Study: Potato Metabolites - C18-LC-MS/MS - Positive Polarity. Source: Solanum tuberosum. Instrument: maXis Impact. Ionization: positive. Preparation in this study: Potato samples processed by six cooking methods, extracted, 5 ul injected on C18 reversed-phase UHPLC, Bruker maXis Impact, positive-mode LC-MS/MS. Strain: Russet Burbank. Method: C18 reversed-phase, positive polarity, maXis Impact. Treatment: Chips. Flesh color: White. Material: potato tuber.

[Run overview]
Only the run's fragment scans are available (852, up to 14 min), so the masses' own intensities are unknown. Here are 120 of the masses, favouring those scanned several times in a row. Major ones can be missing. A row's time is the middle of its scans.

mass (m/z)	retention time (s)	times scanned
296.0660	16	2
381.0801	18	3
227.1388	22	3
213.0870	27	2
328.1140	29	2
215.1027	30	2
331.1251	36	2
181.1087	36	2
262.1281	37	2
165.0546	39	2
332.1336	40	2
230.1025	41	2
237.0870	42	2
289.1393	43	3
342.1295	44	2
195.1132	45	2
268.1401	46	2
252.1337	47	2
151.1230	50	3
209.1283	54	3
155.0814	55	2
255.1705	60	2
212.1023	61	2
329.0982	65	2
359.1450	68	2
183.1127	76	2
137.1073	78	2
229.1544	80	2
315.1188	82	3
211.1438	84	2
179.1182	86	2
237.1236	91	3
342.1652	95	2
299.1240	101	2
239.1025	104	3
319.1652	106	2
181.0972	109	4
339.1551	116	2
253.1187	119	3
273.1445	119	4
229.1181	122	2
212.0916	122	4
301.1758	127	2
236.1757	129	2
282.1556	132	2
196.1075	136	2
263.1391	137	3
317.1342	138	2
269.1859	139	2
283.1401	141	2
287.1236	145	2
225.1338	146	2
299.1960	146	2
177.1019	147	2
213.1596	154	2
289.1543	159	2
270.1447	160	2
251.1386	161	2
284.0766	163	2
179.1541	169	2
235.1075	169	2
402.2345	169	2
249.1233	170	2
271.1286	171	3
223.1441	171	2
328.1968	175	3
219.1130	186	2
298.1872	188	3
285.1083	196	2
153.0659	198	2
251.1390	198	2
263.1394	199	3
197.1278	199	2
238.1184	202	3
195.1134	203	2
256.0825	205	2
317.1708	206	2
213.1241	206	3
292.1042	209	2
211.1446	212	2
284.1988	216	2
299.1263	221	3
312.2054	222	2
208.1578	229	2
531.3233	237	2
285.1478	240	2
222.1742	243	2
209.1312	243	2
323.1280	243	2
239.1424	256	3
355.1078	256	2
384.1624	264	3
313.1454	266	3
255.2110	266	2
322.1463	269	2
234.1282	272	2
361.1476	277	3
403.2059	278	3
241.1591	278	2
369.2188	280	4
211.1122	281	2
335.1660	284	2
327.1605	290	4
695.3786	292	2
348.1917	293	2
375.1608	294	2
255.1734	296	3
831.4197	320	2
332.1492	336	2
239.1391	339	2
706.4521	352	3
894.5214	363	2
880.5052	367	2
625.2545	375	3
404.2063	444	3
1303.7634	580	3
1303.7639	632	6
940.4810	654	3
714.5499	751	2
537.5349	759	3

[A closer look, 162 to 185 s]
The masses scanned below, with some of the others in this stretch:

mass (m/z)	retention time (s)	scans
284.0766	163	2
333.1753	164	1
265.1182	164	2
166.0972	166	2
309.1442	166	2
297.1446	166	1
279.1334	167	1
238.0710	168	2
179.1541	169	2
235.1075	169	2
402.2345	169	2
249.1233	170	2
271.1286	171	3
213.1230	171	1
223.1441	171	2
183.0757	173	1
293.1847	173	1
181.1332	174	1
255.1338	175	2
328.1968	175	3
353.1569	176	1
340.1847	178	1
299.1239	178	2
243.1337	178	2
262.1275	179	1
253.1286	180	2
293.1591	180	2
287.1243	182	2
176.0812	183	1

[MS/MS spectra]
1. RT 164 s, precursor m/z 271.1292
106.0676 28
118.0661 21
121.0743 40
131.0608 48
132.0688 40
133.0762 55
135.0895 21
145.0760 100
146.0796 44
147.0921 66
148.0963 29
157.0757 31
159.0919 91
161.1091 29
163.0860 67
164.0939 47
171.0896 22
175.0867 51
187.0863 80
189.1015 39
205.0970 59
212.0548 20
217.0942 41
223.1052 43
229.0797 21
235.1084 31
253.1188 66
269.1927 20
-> [M+H]+ of C12H18N2O5; a weak lead is OCC(O)C=Cc1cnc(CC(O)C(O)CO)cn1 or something close to it. Estimated probability 0.50.
Structure candidates for C12H18N2O5 [M+H]+, most likely first: OCC(O)C=Cc1cnc(CC(O)C(O)CO)cn1: 21%; something else: 79%
Peaks: 118.0661 C8H8N+; 131.0608 C8H7N2+; 132.0688 C8H8N2+•; 133.0762 C8H9N2+; 145.0760 C9H9N2+; 157.0757 C10H9N2+; 159.0919 C10H11N2+; 163.0860 C9H11N2O+; 164.0939 C9H12N2O+•; 175.0867 C10H11N2O+; 187.0863 C11H11N2O+; 189.1015 C11H13N2O+; 205.0970 C11H13N2O2+; 212.0548 C9H10NO5+ (loss of C3H9N); 235.1084 C12H15N2O3+ (loss of 2 H2O); 253.1188 C12H17N2O4+ (loss of H2O)

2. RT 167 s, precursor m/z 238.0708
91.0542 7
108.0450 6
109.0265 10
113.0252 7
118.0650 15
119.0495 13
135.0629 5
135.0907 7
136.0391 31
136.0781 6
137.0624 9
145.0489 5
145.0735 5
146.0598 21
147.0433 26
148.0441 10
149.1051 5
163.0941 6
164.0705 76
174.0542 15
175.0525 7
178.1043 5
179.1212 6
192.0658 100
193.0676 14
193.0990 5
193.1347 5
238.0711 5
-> C11H12NO5+; most likely C11H11NO5 as [M+H]+. No structure assigned. Estimated probability 0.84.
Peaks: 91.0542 C7H7+; 108.0450 C6H6NO+; 118.0650 C8H8N+; 119.0495 C8H7O+; 136.0391 C7H6NO2+; 145.0489 C6H9O4+ (loss of C5H3NO); 146.0598 C9H8NO+ (loss of C2H4O4); 147.0433 C9H7O2+ (loss of C2H5NO3); 164.0705 C9H10NO2+ (loss of C2H2O3); 174.0542 C10H8NO2+ (loss of CH2O2 + H2O); 192.0658 C10H10NO3+ (loss of CH2O2); 238.0711 C11H12NO5+ (precursor)

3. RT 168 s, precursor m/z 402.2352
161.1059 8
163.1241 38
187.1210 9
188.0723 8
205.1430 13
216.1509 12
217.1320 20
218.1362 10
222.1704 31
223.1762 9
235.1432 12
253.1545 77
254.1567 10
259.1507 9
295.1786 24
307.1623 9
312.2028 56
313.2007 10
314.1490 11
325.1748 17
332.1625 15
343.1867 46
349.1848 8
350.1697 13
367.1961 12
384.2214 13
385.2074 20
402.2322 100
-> C17H32N5O6+; most likely C17H31N5O6 as [M+H]+. No structure assigned. Estimated probability 0.76.
Peaks: 163.1241 C10H15N2+; 205.1430 C10H21O4+; 235.1432 C13H19N2O2+; 253.1545 C13H21N2O3+; 307.1623 C11H23N4O6+ (loss of C6H9N); 312.2028 C14H26N5O3+ (loss of C3H6O3); 313.2007 C15H27N3O4+•; 314.1490 C14H22N2O6+•; 325.1748 C16H25N2O5+ (loss of CH7N3O); 343.1867 C16H27N2O6+ (loss of CH5N3); 349.1848 C17H25N4O4+ (loss of 2 H2O + NH3); 367.1961 C17H27N4O5+ (loss of H2O + NH3); 384.2214 C17H30N5O5+ (loss of H2O); 385.2074 C17H29N4O6+ (loss of NH3); 402.2322 C17H32N5O6+ (precursor)

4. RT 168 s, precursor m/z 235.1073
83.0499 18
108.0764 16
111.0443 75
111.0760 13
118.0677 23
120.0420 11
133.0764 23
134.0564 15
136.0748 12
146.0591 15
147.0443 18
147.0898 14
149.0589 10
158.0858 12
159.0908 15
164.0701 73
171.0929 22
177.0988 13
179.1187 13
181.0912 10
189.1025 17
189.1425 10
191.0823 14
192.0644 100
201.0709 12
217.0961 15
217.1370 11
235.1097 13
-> The ion is C12H15N2O3+. Estimated probability 0.99.
Peaks: 83.0499 C5H7O+; 111.0443 C6H7O2+; 133.0764 C8H9N2+; 136.0748 C8H10NO+ (loss of C4H5NO2); 146.0591 C9H8NO+ (loss of C3H7NO2); 147.0443 C9H7O2+ (loss of C3H8N2O); 149.0589 C9H9O2+ (loss of C3H6N2O); 159.0908 C10H11N2+ (loss of C2H4O3); 164.0701 C9H10NO2+ (loss of C3H5NO); 179.1187 C10H15N2O+ (loss of C2O2); 189.1025 C11H13N2O+ (loss of CH2O2); 191.0823 C10H11N2O2+ (loss of C2H4O); 192.0644 C10H10NO3+ (loss of C2H5N); 217.0961 C12H13N2O2+ (loss of H2O); 235.1097 C12H15N2O3+ (precursor)

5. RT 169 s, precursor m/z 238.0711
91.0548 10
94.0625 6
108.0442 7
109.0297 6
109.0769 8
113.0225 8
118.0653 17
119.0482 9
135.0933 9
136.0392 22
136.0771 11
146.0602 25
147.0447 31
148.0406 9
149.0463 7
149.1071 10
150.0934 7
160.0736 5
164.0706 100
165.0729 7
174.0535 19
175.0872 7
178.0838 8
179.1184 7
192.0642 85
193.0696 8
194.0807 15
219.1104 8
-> C11H12NO5+; most likely C11H11NO5 as [M+H]+. No structure assigned. Estimated probability 0.84.
Peaks: 91.0548 C7H7+; 108.0442 C6H6NO+; 113.0225 C5H5O3+; 118.0653 C8H8N+; 119.0482 C8H7O+; 136.0392 C7H6NO2+; 146.0602 C9H8NO+ (loss of C2H4O4); 147.0447 C9H7O2+ (loss of C2H5NO3); 164.0706 C9H10NO2+ (loss of C2H2O3); 174.0535 C10H8NO2+ (loss of CH2O2 + H2O); 192.0642 C10H10NO3+ (loss of CH2O2); 194.0807 C10H12NO3+ (loss of CO2)

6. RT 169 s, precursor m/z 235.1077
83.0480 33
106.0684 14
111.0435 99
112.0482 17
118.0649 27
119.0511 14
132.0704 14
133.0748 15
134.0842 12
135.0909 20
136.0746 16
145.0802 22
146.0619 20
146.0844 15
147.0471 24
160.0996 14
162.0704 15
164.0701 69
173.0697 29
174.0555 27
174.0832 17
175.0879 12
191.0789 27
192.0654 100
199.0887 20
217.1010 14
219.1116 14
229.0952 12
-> The ion is C12H15N2O3+. Estimated probability 0.97.
Peaks: 83.0480 C5H7O+; 111.0435 C6H7O2+; 118.0649 C8H8N+; 133.0748 C8H9N2+; 134.0842 C8H10N2+•; 136.0746 C8H10NO+ (loss of C4H5NO2); 146.0844 C9H10N2+•; 160.0996 C10H12N2+•; 164.0701 C9H10NO2+ (loss of C3H5NO); 173.0697 C10H9N2O+ (loss of C2H6O2); 174.0555 C10H8NO2+ (loss of C2H7NO); 192.0654 C10H10NO3+ (loss of C2H5N)

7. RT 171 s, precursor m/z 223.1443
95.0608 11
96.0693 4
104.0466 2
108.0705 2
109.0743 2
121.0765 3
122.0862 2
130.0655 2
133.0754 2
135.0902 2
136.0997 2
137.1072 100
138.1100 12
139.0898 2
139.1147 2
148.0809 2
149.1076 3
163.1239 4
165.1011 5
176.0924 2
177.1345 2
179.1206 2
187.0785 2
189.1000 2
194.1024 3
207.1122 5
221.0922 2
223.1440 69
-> The ion is C12H19N2O2+. Estimated probability 0.98.
Peaks: 95.0608 C5H7N2+; 137.1072 C8H13N2+ (loss of C4H6O2); 165.1011 C9H13N2O+ (loss of C3H6O); 207.1122 C11H15N2O2+ (loss of CH4); 223.1440 C12H19N2O2+ (precursor)

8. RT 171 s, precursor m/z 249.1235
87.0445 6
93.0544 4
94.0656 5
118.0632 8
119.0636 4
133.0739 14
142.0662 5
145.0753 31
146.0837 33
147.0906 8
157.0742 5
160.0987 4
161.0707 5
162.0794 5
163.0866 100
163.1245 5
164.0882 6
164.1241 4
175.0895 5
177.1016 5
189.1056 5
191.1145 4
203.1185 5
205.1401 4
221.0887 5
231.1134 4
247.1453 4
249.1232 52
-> C13H17N2O3+; most likely C13H16N2O3 as [M+H]+. No structure assigned. Estimated probability 0.82.
Peaks: 87.0445 C4H7O2+; 94.0656 C6H8N+; 142.0662 C10H8N+; 145.0753 C9H9N2+; 146.0837 C9H10N2+•; 161.0707 C9H9N2O+ (loss of C4H8O2); 163.0866 C9H11N2O+ (loss of C4H6O2); 177.1016 C10H13N2O+ (loss of C3H4O2); 203.1185 C12H15N2O+ (loss of CH2O2); 231.1134 C13H15N2O2+ (loss of H2O); 249.1232 C13H17N2O3+ (precursor)

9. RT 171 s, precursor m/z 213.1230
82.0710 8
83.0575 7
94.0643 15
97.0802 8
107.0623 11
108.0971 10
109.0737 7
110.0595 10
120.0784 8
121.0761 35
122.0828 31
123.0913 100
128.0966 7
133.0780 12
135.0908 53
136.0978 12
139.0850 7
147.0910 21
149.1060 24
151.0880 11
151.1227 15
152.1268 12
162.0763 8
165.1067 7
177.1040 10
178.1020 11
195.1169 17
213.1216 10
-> C10H17N2O3+; most likely C10H16N2O3 as [M+H]+. No structure assigned. Estimated probability 0.93.
Structure candidates for C10H16N2O3 [M+H]+, most likely first: 4-(5,6-dimethylpyrazin-2-yl)butane-1,2,3-triol, Cc1ncc(CC(O)C(O)CO)nc1C: 13%; Cc1cnc(C)c(CC(O)C(O)CO)n1 (in silico): 6%; Cc1cnc(CC(O)C(O)CO)c(C)n1 (in silico): 3%; something else: 78%
Peaks: 94.0643 C6H8N+; 110.0595 C6H8NO+; 121.0761 C7H9N2+ (loss of C3H8O3); 122.0828 C7H10N2+•; 123.0913 C7H11N2+ (loss of C3H6O3); 136.0978 C5H14NO3+ (loss of C5H3N); 149.1060 C9H13N2+ (loss of CH2O2 + H2O); 151.1227 C9H15N2+ (loss of CH2O3); 213.1216 C10H17N2O3+ (precursor)

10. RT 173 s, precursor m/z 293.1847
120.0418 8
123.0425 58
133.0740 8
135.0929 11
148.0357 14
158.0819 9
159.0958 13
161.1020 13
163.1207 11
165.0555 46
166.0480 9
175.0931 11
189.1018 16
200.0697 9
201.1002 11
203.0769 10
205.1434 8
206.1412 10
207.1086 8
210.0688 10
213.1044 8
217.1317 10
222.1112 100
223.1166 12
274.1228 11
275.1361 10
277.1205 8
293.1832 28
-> Best ion formula, uncertain: C16H25N2O3+. Possibly formed in the source. Estimated probability 0.50.
Peaks: 158.0819 C7H12NO3+; 165.0555 C9H9O3+; 189.1018 C11H13N2O+; 217.1317 C13H17N2O+ (loss of C3H8O2); 222.1112 C12H16NO3+ (loss of C4H9N); 293.1832 C16H25N2O3+ (precursor)

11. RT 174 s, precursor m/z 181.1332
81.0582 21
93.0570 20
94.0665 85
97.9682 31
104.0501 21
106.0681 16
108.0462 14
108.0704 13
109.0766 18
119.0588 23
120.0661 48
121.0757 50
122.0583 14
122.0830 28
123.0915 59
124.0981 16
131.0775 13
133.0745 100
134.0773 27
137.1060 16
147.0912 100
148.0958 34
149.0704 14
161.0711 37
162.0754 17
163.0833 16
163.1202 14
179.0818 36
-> The ion is C10H17N2O+. A better scan would help confirm this. Much of the strong signal is not assigned to this ion.

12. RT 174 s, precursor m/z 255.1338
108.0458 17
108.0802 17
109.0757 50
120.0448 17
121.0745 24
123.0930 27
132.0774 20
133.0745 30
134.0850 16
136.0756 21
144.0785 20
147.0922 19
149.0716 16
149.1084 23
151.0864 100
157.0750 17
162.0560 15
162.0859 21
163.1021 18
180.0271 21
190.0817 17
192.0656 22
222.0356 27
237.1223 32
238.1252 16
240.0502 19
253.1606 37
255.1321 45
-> Best ion formula, uncertain: C12H19N2O4+. Estimated probability 0.60.
Peaks: 108.0802 C7H10N+; 109.0757 C6H9N2+; 120.0448 C7H6NO+; 136.0756 C8H10NO+; 149.0716 C8H9N2O+; 149.1084 C9H13N2+; 151.0864 C8H11N2O+; 157.0750 C10H9N2+; 162.0560 C9H8NO2+; 192.0656 C10H10NO3+; 237.1223 C12H17N2O3+ (loss of H2O); 255.1321 C12H19N2O4+ (precursor)

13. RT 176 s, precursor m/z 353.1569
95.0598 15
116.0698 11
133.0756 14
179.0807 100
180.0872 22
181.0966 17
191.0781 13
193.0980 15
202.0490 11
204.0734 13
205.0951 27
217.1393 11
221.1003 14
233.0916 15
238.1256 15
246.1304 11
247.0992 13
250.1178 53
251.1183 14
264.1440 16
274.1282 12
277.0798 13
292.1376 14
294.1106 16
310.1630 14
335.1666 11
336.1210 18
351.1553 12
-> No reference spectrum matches. No confident formula. Fragments with one fitting formula: 133.0756 C8H9N2+, 116.0698 C5H10NO2+, 95.0598 C5H7N2+.

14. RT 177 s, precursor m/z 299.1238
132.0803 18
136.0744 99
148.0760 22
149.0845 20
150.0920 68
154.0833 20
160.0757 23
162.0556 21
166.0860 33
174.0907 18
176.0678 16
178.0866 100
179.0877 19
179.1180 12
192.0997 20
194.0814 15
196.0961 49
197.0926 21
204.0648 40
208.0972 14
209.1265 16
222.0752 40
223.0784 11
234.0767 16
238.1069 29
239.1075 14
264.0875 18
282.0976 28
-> The ion is C13H19N2O6+. Estimated probability 0.93.
Peaks: 132.0803 C9H10N+; 136.0744 C8H10NO+; 148.0760 C9H10NO+; 149.0845 C9H11NO+•; 150.0920 C9H12NO+; 160.0757 C10H10NO+; 162.0556 C9H8NO2+; 166.0860 C9H12NO2+; 174.0907 C11H12NO+; 178.0866 C10H12NO2+; 179.1180 C10H15N2O+; 194.0814 C10H12NO3+; 196.0961 C10H14NO3+; 197.0926 C9H13N2O3+; 204.0648 C11H10NO3+; 208.0972 C11H14NO3+ (loss of C2H5NO3); 222.0752 C11H12NO4+ (loss of C2H7NO2); 234.0767 C12H12NO4+; 238.1069 C12H16NO4+ (loss of CH3NO2); 264.0875 C13H14NO5+ (loss of H2O + NH3); 282.0976 C13H16NO6+ (loss of NH3)

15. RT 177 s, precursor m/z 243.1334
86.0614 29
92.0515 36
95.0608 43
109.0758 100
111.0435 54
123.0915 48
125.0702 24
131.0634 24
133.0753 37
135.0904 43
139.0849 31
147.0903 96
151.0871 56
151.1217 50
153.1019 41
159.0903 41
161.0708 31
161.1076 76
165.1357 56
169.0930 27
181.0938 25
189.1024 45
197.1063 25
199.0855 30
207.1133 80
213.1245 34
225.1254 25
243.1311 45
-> C11H19N2O4+; most likely C11H18N2O4 as [M+H]+. No structure assigned. Estimated probability 0.80.
Peaks: 95.0608 C5H7N2+; 109.0758 C6H9N2+; 111.0435 C6H7O2+; 123.0915 C7H11N2+; 125.0702 C6H9N2O+; 133.0753 C8H9N2+; 151.0871 C8H11N2O+ (loss of C3H8O3); 151.1217 C9H15N2+ (loss of C2H4O4); 153.1019 C8H13N2O+ (loss of C3H6O3); 161.0708 C9H9N2O+; 161.1076 C10H13N2+; 189.1024 C11H13N2O+ (loss of 3 H2O); 207.1133 C11H15N2O2+ (loss of 2 H2O); 213.1245 C10H17N2O3+ (loss of CH2O); 243.1311 C11H19N2O4+ (precursor)

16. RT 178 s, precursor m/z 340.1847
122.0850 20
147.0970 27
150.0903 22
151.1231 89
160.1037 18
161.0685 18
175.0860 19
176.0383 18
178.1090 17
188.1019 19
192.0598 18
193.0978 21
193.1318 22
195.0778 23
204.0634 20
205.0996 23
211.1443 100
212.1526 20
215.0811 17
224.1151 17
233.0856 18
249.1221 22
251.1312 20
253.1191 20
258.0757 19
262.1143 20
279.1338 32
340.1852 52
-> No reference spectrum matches. No confident formula. Precursor loses C3H9NO2 to 249.1221. Fragments with one fitting formula: 151.1231 C9H15N2+.

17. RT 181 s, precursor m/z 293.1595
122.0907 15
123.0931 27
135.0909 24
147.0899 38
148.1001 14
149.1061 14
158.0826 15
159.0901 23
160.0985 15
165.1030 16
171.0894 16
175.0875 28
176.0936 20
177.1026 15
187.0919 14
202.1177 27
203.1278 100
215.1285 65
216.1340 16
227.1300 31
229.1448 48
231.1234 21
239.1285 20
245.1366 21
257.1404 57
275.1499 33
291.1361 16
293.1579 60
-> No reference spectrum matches. Tentative formulas, best first: C14H21N4O3+, score 0.11. Precursor loses H2O to 275.1499, 3 H2O to 239.1285, CH2O2 + H2O to 229.1448.

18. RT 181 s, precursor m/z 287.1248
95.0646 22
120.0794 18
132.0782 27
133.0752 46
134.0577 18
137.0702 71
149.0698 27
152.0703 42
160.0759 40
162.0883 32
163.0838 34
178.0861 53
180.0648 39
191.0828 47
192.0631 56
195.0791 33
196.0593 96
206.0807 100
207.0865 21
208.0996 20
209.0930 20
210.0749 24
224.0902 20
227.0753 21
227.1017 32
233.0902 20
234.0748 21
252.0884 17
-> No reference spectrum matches. Tentative formulas, best first: C12H19N2O6+, score 0.12. Precursor loses H2O + NH3 to 252.0884.

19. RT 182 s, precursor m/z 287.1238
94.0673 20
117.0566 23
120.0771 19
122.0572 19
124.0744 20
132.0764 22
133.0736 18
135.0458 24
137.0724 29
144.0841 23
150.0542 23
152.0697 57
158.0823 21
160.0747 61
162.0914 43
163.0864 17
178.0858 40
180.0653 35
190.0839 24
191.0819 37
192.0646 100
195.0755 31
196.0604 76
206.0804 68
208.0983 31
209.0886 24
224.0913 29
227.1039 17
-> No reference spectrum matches. Tentative formulas, best first: C12H19N2O6+, score 0.41. Precursor loses C2H4O2 to 227.1039, C3H9NO2 to 196.0604, C5H7NO3 to 158.0823.

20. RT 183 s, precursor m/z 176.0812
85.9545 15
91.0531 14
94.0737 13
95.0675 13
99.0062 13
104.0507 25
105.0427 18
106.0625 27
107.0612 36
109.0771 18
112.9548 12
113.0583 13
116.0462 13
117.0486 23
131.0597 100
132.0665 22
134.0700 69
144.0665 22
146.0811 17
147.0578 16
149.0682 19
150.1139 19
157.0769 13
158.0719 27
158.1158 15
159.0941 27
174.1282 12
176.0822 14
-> Best ion formula, uncertain: C9H10N3O+. Much of the strong signal is not assigned to this ion.

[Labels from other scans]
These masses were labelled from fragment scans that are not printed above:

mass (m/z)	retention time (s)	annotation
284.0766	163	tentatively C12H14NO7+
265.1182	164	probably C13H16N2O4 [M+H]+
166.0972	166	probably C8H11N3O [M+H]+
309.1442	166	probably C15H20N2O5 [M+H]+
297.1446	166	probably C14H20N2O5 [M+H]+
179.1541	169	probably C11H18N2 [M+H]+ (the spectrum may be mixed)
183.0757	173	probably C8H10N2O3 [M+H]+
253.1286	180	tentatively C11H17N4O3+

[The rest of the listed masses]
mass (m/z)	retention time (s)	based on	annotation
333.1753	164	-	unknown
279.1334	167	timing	probably [M+H-H2O]+ of the molecule that gives 297.1446 (C14H20N2O5)
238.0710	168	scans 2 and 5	probably C11H11NO5 [M+H]+
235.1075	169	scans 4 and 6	C12H15N2O3+
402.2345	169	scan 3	probably C17H31N5O6 [M+H]+
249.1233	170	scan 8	probably C13H16N2O3 [M+H]+
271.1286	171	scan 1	tentatively OCC(O)C=Cc1cnc(CC(O)C(O)CO)cn1 or an isomer, C12H18N2O5 [M+H]+
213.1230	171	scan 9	probably C10H16N2O3 [M+H]+
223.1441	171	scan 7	C12H19N2O2+
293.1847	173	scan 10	tentatively C16H25N2O3+
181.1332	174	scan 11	probably C10H17N2O+ (the spectrum may be mixed)
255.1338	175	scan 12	tentatively C12H19N2O4+
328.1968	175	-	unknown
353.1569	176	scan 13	unknown
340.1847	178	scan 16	unknown
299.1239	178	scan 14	C13H19N2O6+
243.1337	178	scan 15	probably C11H18N2O4 [M+H]+
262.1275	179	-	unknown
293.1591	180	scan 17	unknown
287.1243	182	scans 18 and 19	unknown
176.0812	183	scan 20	tentatively C9H10N3O+ (the spectrum may be mixed)

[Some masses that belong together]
- At 166 s, 2 masses probably come from one molecule, C14H20N2O5: 297.1446 [M+H]+ and 279.1334 [M+H-H2O]+.